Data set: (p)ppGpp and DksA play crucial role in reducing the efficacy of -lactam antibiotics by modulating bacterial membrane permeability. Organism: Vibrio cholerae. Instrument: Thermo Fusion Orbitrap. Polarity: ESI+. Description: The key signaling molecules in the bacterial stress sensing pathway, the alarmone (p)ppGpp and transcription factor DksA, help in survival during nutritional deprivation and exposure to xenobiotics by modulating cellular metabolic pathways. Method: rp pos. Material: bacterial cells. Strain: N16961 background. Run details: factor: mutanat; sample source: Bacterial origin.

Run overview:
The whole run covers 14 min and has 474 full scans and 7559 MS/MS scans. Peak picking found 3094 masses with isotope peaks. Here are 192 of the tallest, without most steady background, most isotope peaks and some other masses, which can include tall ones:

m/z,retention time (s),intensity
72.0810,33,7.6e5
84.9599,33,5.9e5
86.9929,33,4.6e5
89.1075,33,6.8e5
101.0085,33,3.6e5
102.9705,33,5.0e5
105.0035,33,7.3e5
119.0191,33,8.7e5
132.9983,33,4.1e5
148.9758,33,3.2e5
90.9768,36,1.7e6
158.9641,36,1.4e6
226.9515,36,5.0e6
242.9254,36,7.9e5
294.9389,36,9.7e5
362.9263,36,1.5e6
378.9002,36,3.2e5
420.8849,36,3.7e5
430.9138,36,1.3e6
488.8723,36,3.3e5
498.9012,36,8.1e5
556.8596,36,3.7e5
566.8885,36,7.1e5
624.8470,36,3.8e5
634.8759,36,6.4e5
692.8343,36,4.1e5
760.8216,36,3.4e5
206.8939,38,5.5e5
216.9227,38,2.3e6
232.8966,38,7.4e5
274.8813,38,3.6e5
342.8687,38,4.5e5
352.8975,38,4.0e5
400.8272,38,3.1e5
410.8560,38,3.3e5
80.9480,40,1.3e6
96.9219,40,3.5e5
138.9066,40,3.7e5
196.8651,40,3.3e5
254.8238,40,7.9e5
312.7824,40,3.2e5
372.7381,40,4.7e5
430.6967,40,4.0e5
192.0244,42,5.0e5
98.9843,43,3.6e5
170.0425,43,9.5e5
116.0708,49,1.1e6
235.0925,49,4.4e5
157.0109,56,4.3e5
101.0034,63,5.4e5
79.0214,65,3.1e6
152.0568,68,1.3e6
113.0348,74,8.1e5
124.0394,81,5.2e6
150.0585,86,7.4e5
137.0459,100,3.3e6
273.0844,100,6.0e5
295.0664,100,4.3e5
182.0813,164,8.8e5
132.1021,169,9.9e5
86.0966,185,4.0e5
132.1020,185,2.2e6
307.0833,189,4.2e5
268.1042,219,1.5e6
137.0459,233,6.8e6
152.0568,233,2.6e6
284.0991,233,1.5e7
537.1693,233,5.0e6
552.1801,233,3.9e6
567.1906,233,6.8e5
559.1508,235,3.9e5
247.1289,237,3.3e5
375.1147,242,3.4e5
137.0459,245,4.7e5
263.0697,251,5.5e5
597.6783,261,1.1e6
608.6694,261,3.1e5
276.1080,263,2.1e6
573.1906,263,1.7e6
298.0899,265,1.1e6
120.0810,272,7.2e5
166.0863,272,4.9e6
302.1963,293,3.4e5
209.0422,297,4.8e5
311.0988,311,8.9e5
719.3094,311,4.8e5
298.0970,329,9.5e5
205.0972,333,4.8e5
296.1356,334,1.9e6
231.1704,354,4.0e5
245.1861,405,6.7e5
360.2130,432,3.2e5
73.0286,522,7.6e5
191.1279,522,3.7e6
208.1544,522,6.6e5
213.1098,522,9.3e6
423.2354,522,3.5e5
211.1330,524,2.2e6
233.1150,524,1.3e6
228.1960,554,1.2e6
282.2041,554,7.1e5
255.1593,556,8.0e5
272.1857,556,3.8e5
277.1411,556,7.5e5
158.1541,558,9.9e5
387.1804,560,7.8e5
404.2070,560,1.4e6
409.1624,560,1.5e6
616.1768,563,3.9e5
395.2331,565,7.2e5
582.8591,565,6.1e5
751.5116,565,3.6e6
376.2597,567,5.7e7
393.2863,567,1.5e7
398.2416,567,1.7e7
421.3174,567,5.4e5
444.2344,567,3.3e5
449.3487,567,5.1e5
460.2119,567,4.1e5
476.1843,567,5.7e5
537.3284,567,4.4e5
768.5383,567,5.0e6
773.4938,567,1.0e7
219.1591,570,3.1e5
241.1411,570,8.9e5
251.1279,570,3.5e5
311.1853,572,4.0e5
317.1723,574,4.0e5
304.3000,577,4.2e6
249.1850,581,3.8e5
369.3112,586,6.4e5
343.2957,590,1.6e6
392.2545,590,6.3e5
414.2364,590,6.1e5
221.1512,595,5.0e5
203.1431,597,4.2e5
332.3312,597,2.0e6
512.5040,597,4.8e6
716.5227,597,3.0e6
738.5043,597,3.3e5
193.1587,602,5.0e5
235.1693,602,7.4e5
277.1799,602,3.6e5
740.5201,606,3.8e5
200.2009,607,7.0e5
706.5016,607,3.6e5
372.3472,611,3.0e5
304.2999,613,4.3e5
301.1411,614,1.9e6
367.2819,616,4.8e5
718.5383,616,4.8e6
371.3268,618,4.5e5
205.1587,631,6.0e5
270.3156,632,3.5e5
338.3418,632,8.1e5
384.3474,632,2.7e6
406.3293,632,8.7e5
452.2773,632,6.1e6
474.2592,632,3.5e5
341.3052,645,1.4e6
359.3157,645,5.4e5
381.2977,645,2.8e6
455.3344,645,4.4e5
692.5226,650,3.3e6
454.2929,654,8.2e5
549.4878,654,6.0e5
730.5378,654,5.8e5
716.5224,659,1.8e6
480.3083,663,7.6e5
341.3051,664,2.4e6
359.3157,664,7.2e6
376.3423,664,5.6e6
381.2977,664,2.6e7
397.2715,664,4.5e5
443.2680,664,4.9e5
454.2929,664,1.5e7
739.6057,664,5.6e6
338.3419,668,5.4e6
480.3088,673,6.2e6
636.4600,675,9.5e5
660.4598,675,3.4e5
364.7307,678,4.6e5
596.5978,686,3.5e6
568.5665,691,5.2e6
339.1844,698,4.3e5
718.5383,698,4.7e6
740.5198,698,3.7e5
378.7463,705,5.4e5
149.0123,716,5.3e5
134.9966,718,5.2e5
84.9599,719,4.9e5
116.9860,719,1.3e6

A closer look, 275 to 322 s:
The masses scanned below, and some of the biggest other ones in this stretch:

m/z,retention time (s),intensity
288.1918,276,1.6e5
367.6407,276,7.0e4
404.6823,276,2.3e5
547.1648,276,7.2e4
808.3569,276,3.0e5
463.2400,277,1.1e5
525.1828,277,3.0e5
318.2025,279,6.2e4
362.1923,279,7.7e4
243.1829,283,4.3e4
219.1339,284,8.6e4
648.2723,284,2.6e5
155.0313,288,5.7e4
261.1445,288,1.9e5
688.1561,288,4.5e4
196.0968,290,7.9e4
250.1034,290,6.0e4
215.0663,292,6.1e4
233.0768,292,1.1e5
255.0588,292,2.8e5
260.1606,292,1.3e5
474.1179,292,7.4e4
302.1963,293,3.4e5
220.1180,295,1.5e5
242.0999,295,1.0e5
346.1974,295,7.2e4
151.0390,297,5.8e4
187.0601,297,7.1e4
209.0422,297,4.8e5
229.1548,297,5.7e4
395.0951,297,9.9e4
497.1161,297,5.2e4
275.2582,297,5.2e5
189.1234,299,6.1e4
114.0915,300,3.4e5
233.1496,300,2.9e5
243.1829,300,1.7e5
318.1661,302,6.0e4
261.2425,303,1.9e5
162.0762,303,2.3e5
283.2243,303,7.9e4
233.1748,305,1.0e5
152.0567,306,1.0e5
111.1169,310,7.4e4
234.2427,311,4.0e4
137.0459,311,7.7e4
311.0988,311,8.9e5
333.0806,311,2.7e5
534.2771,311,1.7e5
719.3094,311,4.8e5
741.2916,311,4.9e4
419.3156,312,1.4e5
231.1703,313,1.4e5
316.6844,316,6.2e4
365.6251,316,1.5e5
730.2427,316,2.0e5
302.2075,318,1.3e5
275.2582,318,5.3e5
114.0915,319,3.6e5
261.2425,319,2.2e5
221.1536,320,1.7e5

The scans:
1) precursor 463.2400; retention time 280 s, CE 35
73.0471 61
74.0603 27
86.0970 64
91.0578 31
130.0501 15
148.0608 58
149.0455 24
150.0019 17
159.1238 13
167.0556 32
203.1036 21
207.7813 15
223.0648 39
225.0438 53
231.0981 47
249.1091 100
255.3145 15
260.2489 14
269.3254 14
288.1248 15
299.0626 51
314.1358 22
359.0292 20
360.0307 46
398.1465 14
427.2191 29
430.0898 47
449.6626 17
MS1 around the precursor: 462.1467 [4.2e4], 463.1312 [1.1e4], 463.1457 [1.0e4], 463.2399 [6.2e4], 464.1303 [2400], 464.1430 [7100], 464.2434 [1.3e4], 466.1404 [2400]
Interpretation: C19H35N4O9+; most likely C19H34N4O9 as [M+H]+. No structure assigned. Estimated probability 0.97.
Assigned peaks: m/z 74.0603 C3H8NO+; m/z 86.0970 C5H12N+; m/z 130.0501 C5H8NO3+; m/z 148.0608 C5H10NO4+; m/z 167.0556 C5H11O6+; m/z 203.1036 C8H15N2O4+; m/z 223.0648 C14H9NO2+•; m/z 225.0438 C13H7NO3+•; m/z 231.0981 C9H15N2O5+; m/z 249.1091 C9H17N2O6+; m/z 288.1248 C16H18NO4+; m/z 314.1358 C13H20N3O6+

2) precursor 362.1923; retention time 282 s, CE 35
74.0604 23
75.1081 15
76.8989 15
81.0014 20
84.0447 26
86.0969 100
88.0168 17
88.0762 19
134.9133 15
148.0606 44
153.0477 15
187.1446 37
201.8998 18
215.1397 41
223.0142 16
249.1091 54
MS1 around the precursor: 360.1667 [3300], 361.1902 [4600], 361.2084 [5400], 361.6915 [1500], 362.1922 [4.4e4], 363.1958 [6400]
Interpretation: C15H28N3O7+; most likely C15H27N3O7 as [M+H]+. No structure assigned. Estimated probability 0.91.
Assigned peaks: m/z 74.0604 C3H8NO+; m/z 84.0447 C4H6NO+; m/z 86.0969 C5H12N+; m/z 88.0762 C4H10NO+; m/z 148.0606 C5H10NO4+; m/z 187.1446 C9H19N2O2+; m/z 215.1397 C10H19N2O3+; m/z 249.1091 C9H17N2O6+

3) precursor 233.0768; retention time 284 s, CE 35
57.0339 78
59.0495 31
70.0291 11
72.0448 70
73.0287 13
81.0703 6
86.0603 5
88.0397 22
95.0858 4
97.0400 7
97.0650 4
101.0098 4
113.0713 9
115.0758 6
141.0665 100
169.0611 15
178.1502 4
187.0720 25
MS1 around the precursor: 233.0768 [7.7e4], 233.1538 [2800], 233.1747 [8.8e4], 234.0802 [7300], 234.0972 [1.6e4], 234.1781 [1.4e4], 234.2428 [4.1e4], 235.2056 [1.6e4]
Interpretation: [M+H]+ of C8H12N2O6; best candidate, uncertain: CC(NC(=O)C(=O)NC(C)C(=O)O)C(=O)O. Estimated probability 0.64. The spectrum may be mixed.
Possible structures for C8H12N2O6 [M+H]+ (probability): CC(NC(=O)C(=O)NC(C)C(=O)O)C(=O)O: 0.64; something else: 0.36
Assigned peaks: m/z 57.0339 C3H5O+; m/z 59.0495 C3H7O+; m/z 70.0291 C3H4NO+; m/z 72.0448 C3H6NO+; m/z 73.0287 C3H5O2+; m/z 81.0703 C6H9+; m/z 86.0603 C4H8NO+; m/z 88.0397 C3H6NO2+; m/z 95.0858 C7H11+; m/z 97.0400 C4H5N2O+; m/z 97.0650 C6H9O+; m/z 113.0713 C5H9N2O+; m/z 115.0758 C6H11O2+; m/z 141.0665 C6H9N2O2+; m/z 169.0611 C7H9N2O3+; m/z 187.0720 C7H11N2O4+

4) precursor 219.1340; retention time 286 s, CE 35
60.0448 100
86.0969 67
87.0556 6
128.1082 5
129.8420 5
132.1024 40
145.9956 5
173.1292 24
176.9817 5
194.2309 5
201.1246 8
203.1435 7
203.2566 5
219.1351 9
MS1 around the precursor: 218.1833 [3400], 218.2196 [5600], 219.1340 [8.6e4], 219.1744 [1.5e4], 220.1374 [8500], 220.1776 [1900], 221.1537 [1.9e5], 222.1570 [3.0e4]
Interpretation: Serylleucine, C9H18N2O4, [M+H]+, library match (level 2). SMILES CC(C)CC(NC(=O)C(N)CO)C(=O)O Stereochemistry is not determined. Belongs to Carboxylic acids and derivatives.
Assigned peaks: m/z 60.0448 C2H6NO+; m/z 86.0969 C5H12N+; m/z 87.0556 C3H7N2O+; m/z 128.1082 C7H14NO+; m/z 132.1024 C6H14NO2+; m/z 173.1292 C8H17N2O2+; m/z 201.1246 C9H17N2O3+; m/z 219.1351 precursor

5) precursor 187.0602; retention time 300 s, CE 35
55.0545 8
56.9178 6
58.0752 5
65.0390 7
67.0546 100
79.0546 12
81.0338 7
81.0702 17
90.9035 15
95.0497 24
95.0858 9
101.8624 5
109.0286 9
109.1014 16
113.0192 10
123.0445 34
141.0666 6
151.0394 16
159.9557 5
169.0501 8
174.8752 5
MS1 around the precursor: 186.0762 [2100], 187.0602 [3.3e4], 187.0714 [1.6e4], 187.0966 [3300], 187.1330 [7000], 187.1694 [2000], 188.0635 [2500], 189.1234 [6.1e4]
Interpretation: C8H11O5+; most likely C8H10O5 as [M+H]+. No structure assigned. Estimated probability 0.97.
Possible structures for C8H10O5 [M+H]+ (probability): Endothall, O=C(O)C1C2CCC(O2)C1C(=O)O: 0.35; 2-hydroxy-3-(2-methylidenecyclopropyl)butanedioic acid, C=C1CC1C(C(=O)O)C(O)C(=O)O: 0.05; 3-(2-hydroxy-4-methyl-5-oxo-2H-furan-3-yl)propanoic acid, CC1=C(CCC(=O)O)C(O)OC1=O: 0.04; something else: 0.56
Assigned peaks: m/z 55.0545 C4H7+; m/z 65.0390 C5H5+; m/z 67.0546 C5H7+; m/z 79.0546 C6H7+; m/z 81.0338 C5H5O+; m/z 81.0702 C6H9+; m/z 95.0497 C6H7O+; m/z 109.0286 C6H5O2+; m/z 123.0445 C7H7O2+; m/z 151.0394 C8H7O3+; m/z 169.0501 C8H9O4+

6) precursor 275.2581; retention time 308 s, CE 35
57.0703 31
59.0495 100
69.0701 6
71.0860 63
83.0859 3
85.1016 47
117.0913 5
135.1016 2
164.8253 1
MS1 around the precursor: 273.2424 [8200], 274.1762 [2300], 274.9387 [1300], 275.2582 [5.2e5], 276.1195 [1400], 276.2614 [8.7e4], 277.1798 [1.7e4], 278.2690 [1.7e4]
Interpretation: C16H35O3+; most likely C16H34O3 as [M+H]+. No structure assigned. Estimated probability 0.99.
Possible structures for C16H34O3 [M+H]+ (probability): 1-(1-decoxypropan-2-yloxy)propan-2-ol, CCCCCCCCCCOCC(C)OCC(C)O: 0.11; CC(C)CCCC(C)CCOCC(C)OCC(C)O (in silico): 0.08; something else: 0.81
Assigned peaks: m/z 57.0703 C4H9+; m/z 59.0495 C3H7O+; m/z 69.0701 C5H9+; m/z 71.0860 C5H11+; m/z 85.1016 C6H13+; m/z 117.0913 C6H13O2+

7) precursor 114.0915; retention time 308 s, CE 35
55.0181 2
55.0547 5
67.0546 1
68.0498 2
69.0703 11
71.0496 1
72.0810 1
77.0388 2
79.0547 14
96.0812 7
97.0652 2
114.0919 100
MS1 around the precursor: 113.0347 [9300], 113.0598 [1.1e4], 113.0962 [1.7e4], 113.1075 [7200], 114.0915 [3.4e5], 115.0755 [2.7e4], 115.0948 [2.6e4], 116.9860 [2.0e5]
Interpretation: Ion formula C6H12NO+; adduct and structure open. Estimated probability 1.00.
Assigned peaks: m/z 55.0181 C3H3O+; m/z 55.0547 C4H7+; m/z 67.0546 C5H7+; m/z 68.0498 C4H6N+; m/z 69.0703 C5H9+; m/z 71.0496 C4H7O+; m/z 72.0810 C4H10N+; m/z 79.0547 C6H7+; m/z 96.0812 C6H10N+; m/z 97.0652 C6H9O+; m/z 114.0919 precursor

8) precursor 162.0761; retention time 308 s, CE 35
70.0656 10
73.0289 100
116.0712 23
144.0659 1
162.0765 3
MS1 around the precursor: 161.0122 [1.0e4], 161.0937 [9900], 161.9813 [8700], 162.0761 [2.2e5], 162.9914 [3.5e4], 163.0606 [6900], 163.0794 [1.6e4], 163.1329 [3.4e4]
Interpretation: Ion formula C6H12NO4+; adduct and structure open. Estimated probability 0.99.
Assigned peaks: m/z 70.0656 C4H8N+; m/z 73.0289 C3H5O2+; m/z 116.0712 C5H10NO2+; m/z 162.0765 precursor

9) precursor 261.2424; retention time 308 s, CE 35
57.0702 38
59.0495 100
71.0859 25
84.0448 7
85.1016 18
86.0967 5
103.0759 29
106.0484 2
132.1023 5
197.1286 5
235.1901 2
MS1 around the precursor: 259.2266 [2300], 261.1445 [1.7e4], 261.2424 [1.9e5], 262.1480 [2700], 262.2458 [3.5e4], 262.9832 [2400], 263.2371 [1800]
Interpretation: C15H33O3+; most likely C15H32O3 as [M+H]+. No structure assigned. Estimated probability 0.96. Likely class: Organooxygen compounds.
Possible structures for C15H32O3 [M+H]+ (probability): 1-[2-(2-methoxyethoxy)ethoxy]decane, CCCCCCCCCCOCCOCCOC: 0.45; something else: 0.55
Assigned peaks: m/z 57.0702 C4H9+; m/z 59.0495 C3H7O+; m/z 71.0859 C5H11+; m/z 85.1016 C6H13+; m/z 103.0759 C5H11O2+

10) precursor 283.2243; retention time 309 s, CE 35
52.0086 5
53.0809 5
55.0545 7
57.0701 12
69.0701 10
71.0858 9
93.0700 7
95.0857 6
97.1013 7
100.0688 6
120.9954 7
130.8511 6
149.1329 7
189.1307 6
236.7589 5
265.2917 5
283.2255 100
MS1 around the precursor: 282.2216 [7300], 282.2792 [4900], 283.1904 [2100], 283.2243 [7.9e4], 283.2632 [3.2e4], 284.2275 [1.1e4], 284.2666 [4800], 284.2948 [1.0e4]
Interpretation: C15H32NaO3+; most likely C15H32O3 as [M+Na]+. No structure assigned. Estimated probability 0.90. Likely class: Organooxygen compounds. Another ion of the same compound would help confirm this.
Assigned peaks: m/z 55.0545 C4H7+; m/z 57.0701 C4H9+; m/z 69.0701 C5H9+; m/z 71.0858 C5H11+; m/z 93.0700 C7H9+; m/z 95.0857 C7H11+; m/z 97.1013 C7H13+; m/z 149.1329 C11H17+; m/z 283.2255 precursor

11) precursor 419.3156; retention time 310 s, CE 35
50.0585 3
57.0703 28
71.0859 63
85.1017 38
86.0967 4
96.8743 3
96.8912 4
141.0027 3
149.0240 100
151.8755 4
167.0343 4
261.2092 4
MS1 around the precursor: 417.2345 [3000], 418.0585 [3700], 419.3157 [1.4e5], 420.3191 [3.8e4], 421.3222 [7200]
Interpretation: Formula C26H42O4 ([M+H]+), rings plus double bonds: 6. No structure assigned.
Assigned peaks: m/z 57.0703 C4H9+; m/z 71.0859 C5H11+; m/z 85.1017 C6H13+; m/z 149.0240 C8H5O3+

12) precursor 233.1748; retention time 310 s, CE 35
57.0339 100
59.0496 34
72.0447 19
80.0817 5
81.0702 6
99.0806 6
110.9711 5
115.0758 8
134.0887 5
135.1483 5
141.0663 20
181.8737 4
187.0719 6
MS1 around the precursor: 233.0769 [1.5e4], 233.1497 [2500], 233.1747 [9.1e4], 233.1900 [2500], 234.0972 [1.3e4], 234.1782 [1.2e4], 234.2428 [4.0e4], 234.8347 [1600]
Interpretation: Ion formula C12H25O4+; adduct and structure open. Estimated probability 0.92.
Assigned peaks: m/z 57.0339 C3H5O+; m/z 59.0496 C3H7O+; m/z 81.0702 C6H9+; m/z 99.0806 C6H11O+; m/z 115.0758 C6H11O2+

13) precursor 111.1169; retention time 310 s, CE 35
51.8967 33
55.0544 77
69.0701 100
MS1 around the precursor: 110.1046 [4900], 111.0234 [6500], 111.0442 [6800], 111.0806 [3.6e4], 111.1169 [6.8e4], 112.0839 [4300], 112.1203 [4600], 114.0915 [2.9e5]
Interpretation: Ion formula C8H15+; adduct and structure open. Estimated probability 1.00.
Possible structures (probability): 1-Octen-3-ol, C=CC(O)CCCCC as [M+H-H2O]+: 0.15; 5-methyl-4-methylidenehex-1-ene, C=CCC(=C)C(C)C as [M+H]+: 0.06; 2-Octen-4-ol, CC=CC(O)CCCC as [M+H-H2O]+: 0.03; something else: 0.76
Assigned peaks: m/z 55.0544 C4H7+; m/z 69.0701 C5H9+

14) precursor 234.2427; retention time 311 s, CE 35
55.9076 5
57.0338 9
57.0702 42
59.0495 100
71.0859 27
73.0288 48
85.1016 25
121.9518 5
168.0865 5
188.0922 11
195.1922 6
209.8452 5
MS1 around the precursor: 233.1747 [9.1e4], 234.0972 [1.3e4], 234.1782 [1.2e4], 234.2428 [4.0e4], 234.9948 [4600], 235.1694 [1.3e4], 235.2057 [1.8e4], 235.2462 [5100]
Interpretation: C13H32NO2+; most likely C13H28O2 as [M+NH4]+. No structure assigned. Estimated probability 0.92. Likely class: Organooxygen compounds.
Assigned peaks: m/z 57.0338 C3H5O+; m/z 57.0702 C4H9+; m/z 59.0495 C3H7O+; m/z 71.0859 C5H11+; m/z 85.1016 C6H13+

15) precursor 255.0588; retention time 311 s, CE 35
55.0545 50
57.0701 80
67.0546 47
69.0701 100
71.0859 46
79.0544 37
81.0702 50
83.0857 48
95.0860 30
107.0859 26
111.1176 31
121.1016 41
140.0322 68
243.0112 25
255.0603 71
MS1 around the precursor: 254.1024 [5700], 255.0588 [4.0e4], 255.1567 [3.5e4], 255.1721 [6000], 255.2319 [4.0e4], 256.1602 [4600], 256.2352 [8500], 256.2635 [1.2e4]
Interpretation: This mass peaks at the same time as that of scan 3, and the two masses fit one molecule, C8H12N2O6, as [M+H]+ there and [M+Na]+ here. The ion is then C8H12N2NaO6+.
Assigned peaks: m/z 55.0545 C4H7+; m/z 57.0701 C4H9+; m/z 67.0546 C5H7+; m/z 69.0701 C5H9+; m/z 71.0859 C5H11+; m/z 79.0544 C6H7+; m/z 81.0702 C6H9+; m/z 83.0857 C6H11+; m/z 95.0860 C7H11+; m/z 140.0322 C4H7NNaO3+; m/z 255.0603 precursor

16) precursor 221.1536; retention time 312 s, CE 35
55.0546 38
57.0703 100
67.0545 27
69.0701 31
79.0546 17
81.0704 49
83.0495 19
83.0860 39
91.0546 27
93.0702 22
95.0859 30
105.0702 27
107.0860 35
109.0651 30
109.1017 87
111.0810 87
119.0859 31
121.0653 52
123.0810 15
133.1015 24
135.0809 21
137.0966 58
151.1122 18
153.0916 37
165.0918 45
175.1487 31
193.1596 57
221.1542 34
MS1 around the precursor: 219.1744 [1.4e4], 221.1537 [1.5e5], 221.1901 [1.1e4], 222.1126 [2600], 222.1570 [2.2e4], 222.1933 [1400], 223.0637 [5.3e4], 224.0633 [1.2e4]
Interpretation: Ion formula C14H21O2+; adduct and structure open. Estimated probability 1.00.
Assigned peaks: m/z 55.0546 C4H7+; m/z 57.0703 C4H9+; m/z 67.0545 C5H7+; m/z 69.0701 C5H9+; m/z 79.0546 C6H7+; m/z 81.0704 C6H9+; m/z 83.0495 C5H7O+; m/z 83.0860 C6H11+; m/z 91.0546 C7H7+; m/z 93.0702 C7H9+; m/z 95.0859 C7H11+; m/z 105.0702 C8H9+; m/z 107.0860 C8H11+; m/z 109.0651 C7H9O+; m/z 109.1017 C8H13+; m/z 111.0810 C7H11O+; m/z 119.0859 C9H11+; m/z 121.0653 C8H9O+; m/z 123.0810 C8H11O+; m/z 133.1015 C10H13+; m/z 135.0809 C9H11O+; m/z 137.0966 C9H13O+; m/z 151.1122 C10H15O+; m/z 153.0916 C9H13O2+; m/z 165.0918 C10H13O2+; m/z 175.1487 C13H19+; m/z 193.1596 C13H21O+; m/z 221.1542 precursor

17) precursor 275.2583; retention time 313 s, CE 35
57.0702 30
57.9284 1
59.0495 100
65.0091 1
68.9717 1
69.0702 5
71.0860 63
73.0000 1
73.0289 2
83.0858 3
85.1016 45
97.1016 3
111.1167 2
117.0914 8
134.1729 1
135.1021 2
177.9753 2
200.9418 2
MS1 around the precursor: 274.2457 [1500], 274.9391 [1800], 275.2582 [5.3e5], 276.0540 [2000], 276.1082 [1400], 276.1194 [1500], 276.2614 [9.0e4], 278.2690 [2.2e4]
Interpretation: C16H35O3+; most likely C16H34O3 as [M+H]+. No structure assigned. Estimated probability 0.99.
Possible structures for C16H34O3 [M+H]+ (probability): 1-(1-decoxypropan-2-yloxy)propan-2-ol, CCCCCCCCCCOCC(C)OCC(C)O: 0.11; CC(C)CCCC(C)CCOCC(C)OCC(C)O (in silico): 0.08; something else: 0.81
Assigned peaks: m/z 57.0702 C4H9+; m/z 59.0495 C3H7O+; m/z 69.0702 C5H9+; m/z 71.0860 C5H11+; m/z 85.1016 C6H13+; m/z 117.0914 C6H13O2+

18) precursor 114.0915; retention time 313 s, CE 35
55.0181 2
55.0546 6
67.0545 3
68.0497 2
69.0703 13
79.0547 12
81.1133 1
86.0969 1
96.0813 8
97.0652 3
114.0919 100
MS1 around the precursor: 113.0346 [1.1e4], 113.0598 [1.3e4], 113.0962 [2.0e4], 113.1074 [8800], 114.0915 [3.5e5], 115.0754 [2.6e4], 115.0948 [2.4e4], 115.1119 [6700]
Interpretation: Ion formula C6H12NO+; adduct and structure open. Estimated probability 1.00.
Assigned peaks: m/z 55.0181 C3H3O+; m/z 55.0546 C4H7+; m/z 67.0545 C5H7+; m/z 68.0497 C4H6N+; m/z 69.0703 C5H9+; m/z 79.0547 C6H7+; m/z 86.0969 C5H12N+; m/z 96.0813 C6H10N+; m/z 97.0652 C6H9O+; m/z 114.0919 precursor

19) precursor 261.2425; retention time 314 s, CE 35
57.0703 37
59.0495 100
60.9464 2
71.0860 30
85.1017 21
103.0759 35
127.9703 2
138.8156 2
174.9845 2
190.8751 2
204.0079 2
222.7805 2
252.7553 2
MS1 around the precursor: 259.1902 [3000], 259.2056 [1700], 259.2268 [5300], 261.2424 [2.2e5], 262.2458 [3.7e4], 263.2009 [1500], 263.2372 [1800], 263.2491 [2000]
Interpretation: C15H33O3+; most likely C15H32O3 as [M+H]+. No structure assigned. Estimated probability 0.97. Likely class: Organooxygen compounds.
Possible structures for C15H32O3 [M+H]+ (probability): 1-[2-(2-methoxyethoxy)ethoxy]decane, CCCCCCCCCCOCCOCCOC: 0.45; something else: 0.55
Assigned peaks: m/z 57.0703 C4H9+; m/z 59.0495 C3H7O+; m/z 71.0860 C5H11+; m/z 85.1017 C6H13+; m/z 103.0759 C5H11O2+

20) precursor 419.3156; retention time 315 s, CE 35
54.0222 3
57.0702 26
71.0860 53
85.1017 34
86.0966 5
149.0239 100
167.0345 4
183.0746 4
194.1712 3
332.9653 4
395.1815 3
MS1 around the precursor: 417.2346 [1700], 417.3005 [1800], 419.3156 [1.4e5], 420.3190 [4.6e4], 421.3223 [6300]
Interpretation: Level 4: C26H42O4 | [M+H]+.
Assigned peaks: m/z 57.0702 C4H9+; m/z 71.0860 C5H11+; m/z 85.1017 C6H13+; m/z 149.0239 C8H5O3+

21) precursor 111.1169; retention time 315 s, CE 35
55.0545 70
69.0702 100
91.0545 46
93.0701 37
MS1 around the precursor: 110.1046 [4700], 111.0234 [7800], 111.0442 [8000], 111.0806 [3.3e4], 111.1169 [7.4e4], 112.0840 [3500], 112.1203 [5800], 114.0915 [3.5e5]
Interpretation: Ion formula C8H15+; adduct and structure open. Estimated probability 1.00.
Assigned peaks: m/z 55.0545 C4H7+; m/z 69.0702 C5H9+

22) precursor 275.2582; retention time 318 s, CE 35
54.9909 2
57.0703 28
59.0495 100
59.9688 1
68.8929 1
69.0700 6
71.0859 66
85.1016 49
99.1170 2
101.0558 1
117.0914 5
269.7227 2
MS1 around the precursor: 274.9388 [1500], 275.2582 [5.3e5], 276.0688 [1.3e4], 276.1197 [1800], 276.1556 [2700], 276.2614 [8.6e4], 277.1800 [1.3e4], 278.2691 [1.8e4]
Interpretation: C16H35O3+; most likely C16H34O3 as [M+H]+. No structure assigned. Estimated probability 0.99.
Possible structures for C16H34O3 [M+H]+ (probability): 1-(1-decoxypropan-2-yloxy)propan-2-ol, CCCCCCCCCCOCC(C)OCC(C)O: 0.11; CC(C)CCCC(C)CCOCC(C)OCC(C)O (in silico): 0.08; something else: 0.81
Assigned peaks: m/z 57.0703 C4H9+; m/z 59.0495 C3H7O+; m/z 69.0700 C5H9+; m/z 71.0859 C5H11+; m/z 85.1016 C6H13+; m/z 117.0914 C6H13O2+

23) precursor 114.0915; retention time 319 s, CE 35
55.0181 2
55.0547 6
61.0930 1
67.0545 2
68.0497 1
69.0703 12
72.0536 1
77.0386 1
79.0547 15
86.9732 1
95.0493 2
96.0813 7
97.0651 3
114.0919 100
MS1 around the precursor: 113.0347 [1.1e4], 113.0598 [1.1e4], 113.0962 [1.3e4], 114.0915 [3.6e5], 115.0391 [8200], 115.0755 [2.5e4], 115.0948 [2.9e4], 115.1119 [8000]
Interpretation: Ion formula C6H12NO+; adduct and structure open. Estimated probability 1.00.
Assigned peaks: m/z 55.0181 C3H3O+; m/z 55.0547 C4H7+; m/z 67.0545 C5H7+; m/z 68.0497 C4H6N+; m/z 69.0703 C5H9+; m/z 79.0547 C6H7+; m/z 96.0813 C6H10N+; m/z 97.0651 C6H9O+; m/z 114.0919 precursor

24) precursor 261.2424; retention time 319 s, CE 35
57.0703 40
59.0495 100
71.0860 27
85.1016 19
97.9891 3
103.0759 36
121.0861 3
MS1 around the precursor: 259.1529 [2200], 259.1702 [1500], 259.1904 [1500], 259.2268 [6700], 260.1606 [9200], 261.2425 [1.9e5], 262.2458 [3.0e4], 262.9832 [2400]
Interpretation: C15H33O3+; most likely C15H32O3 as [M+H]+. No structure assigned. Estimated probability 0.97. Likely class: Organooxygen compounds.
Possible structures for C15H32O3 [M+H]+ (probability): 1-[2-(2-methoxyethoxy)ethoxy]decane, CCCCCCCCCCOCCOCCOC: 0.45; something else: 0.55
Assigned peaks: m/z 57.0703 C4H9+; m/z 59.0495 C3H7O+; m/z 71.0860 C5H11+; m/z 85.1016 C6H13+; m/z 103.0759 C5H11O2+

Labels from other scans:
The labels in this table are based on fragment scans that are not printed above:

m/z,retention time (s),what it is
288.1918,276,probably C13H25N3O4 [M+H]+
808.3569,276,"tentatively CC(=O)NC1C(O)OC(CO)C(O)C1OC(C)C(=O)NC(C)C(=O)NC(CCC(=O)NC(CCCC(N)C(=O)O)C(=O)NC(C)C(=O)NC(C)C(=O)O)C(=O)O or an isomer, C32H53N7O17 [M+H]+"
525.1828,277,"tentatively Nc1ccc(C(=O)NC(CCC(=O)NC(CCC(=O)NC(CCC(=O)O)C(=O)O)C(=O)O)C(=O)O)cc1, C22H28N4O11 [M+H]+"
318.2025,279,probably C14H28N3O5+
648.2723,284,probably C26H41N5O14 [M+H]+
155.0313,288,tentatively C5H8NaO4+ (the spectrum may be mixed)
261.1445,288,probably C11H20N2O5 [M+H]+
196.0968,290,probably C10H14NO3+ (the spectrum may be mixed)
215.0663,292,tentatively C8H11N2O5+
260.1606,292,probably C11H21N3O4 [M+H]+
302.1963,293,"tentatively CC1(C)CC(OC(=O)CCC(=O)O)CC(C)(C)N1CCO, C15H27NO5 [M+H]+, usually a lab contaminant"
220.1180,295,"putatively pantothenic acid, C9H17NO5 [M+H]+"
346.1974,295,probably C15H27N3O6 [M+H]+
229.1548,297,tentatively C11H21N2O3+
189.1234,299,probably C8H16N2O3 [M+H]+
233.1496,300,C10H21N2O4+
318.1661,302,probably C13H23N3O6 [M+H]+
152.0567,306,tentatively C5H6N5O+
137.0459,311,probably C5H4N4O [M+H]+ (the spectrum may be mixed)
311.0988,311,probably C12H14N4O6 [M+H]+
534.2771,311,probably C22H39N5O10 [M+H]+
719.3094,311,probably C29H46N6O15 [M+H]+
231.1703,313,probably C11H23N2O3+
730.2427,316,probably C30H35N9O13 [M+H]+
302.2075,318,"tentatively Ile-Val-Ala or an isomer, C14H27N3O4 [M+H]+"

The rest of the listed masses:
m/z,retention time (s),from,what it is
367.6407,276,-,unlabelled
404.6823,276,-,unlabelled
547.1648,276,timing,probably [M+Na]+ of the molecule that gives 525.1828 (C22H28N4O11)
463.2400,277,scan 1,probably C19H34N4O9 [M+H]+
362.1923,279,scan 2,probably C15H27N3O7 [M+H]+
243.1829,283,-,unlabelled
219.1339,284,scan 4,"putatively Serylleucine or an isomer, C9H18N2O4 [M+H]+"
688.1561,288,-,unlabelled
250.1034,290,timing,probably [M+NH4]+ of the molecule that gives 233.0768 (tentatively CC(NC(=O)C(=O)NC(C)C(=O)O)C(=O)O)
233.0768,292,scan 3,"tentatively CC(NC(=O)C(=O)NC(C)C(=O)O)C(=O)O, C8H12N2O6 [M+H]+ (the spectrum may be mixed)"
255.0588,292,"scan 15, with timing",probably [M+Na]+ of the molecule that gives 233.0768 (tentatively CC(NC(=O)C(=O)NC(C)C(=O)O)C(=O)O)
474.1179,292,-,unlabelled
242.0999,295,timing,probably [M+Na]+ of the molecule that gives 220.1180 (putatively pantothenic acid)
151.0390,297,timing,probably [M+H-2H2O]+ of the molecule that gives 187.0601 (C8H10O5)
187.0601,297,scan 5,probably C8H10O5 [M+H]+
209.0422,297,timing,probably [M+Na]+ of the molecule that gives 187.0601 (C8H10O5)
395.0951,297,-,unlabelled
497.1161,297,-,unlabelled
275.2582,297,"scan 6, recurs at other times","probably C16H34O3 [M+H]+ (perhaps background, or a peak's tail)"
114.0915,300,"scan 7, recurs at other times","C6H12NO+ (perhaps background, or a peak's tail)"
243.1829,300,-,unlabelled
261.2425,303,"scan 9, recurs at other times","probably C15H32O3 [M+H]+ (perhaps background, or a peak's tail)"
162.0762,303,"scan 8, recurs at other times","C6H12NO4+ (perhaps background, or a peak's tail)"
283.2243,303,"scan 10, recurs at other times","probably C15H32O3 [M+Na]+ (perhaps background, or a peak's tail)"
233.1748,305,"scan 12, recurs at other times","C12H25O4+ (perhaps background, or a peak's tail)"
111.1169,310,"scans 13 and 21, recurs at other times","C8H15+ (perhaps background, or a peak's tail)"
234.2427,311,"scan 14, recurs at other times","probably C13H28O2 [M+NH4]+ (perhaps background, or a peak's tail)"
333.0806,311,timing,probably [M+Na]+ of the molecule that gives 311.0988 (C12H14N4O6)
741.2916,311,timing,probably [M+Na]+ of the molecule that gives 719.3094 (C29H46N6O15)
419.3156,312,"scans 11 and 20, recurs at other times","probably C26H42O4 [M+H]+ (perhaps background, or a peak's tail)"
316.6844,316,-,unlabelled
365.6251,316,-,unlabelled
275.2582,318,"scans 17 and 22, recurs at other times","probably C16H34O3 [M+H]+ (perhaps background, or a peak's tail)"
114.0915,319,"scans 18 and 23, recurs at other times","C6H12NO+ (perhaps background, or a peak's tail)"
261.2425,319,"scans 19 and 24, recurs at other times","probably C15H32O3 [M+H]+ (perhaps background, or a peak's tail)"
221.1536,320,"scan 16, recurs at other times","C14H21O2+ (perhaps background, or a peak's tail)"

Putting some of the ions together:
- At 277 s, 2 masses probably come from one molecule, tentatively Nc1ccc(C(=O)NC(CCC(=O)NC(CCC(=O)NC(CCC(=O)O)C(=O)O)C(=O)O)C(=O)O)cc1 (C22H28N4O11): 525.1828 [M+H]+ and 547.1648 [M+Na]+.
- At 292 s, 3 masses probably come from one molecule, tentatively CC(NC(=O)C(=O)NC(C)C(=O)O)C(=O)O (C8H12N2O6): 233.0768 [M+H]+, 255.0588 [M+Na]+ and 250.1034 [M+NH4]+.
- At 295 s, 2 masses probably come from one molecule, putatively pantothenic acid (C9H17NO5): 220.1180 [M+H]+ and 242.0999 [M+Na]+.
- At 297 s, 3 masses probably come from one molecule, C8H10O5: 187.0601 [M+H]+, 209.0422 [M+Na]+ and 151.0390 [M+H-2H2O]+.
- At 311 s, 2 masses probably come from one molecule, C12H14N4O6: 311.0988 [M+H]+ and 333.0806 [M+Na]+.
- At 311 s, 2 masses probably come from one molecule, C29H46N6O15: 719.3094 [M+H]+ and 741.2916 [M+Na]+.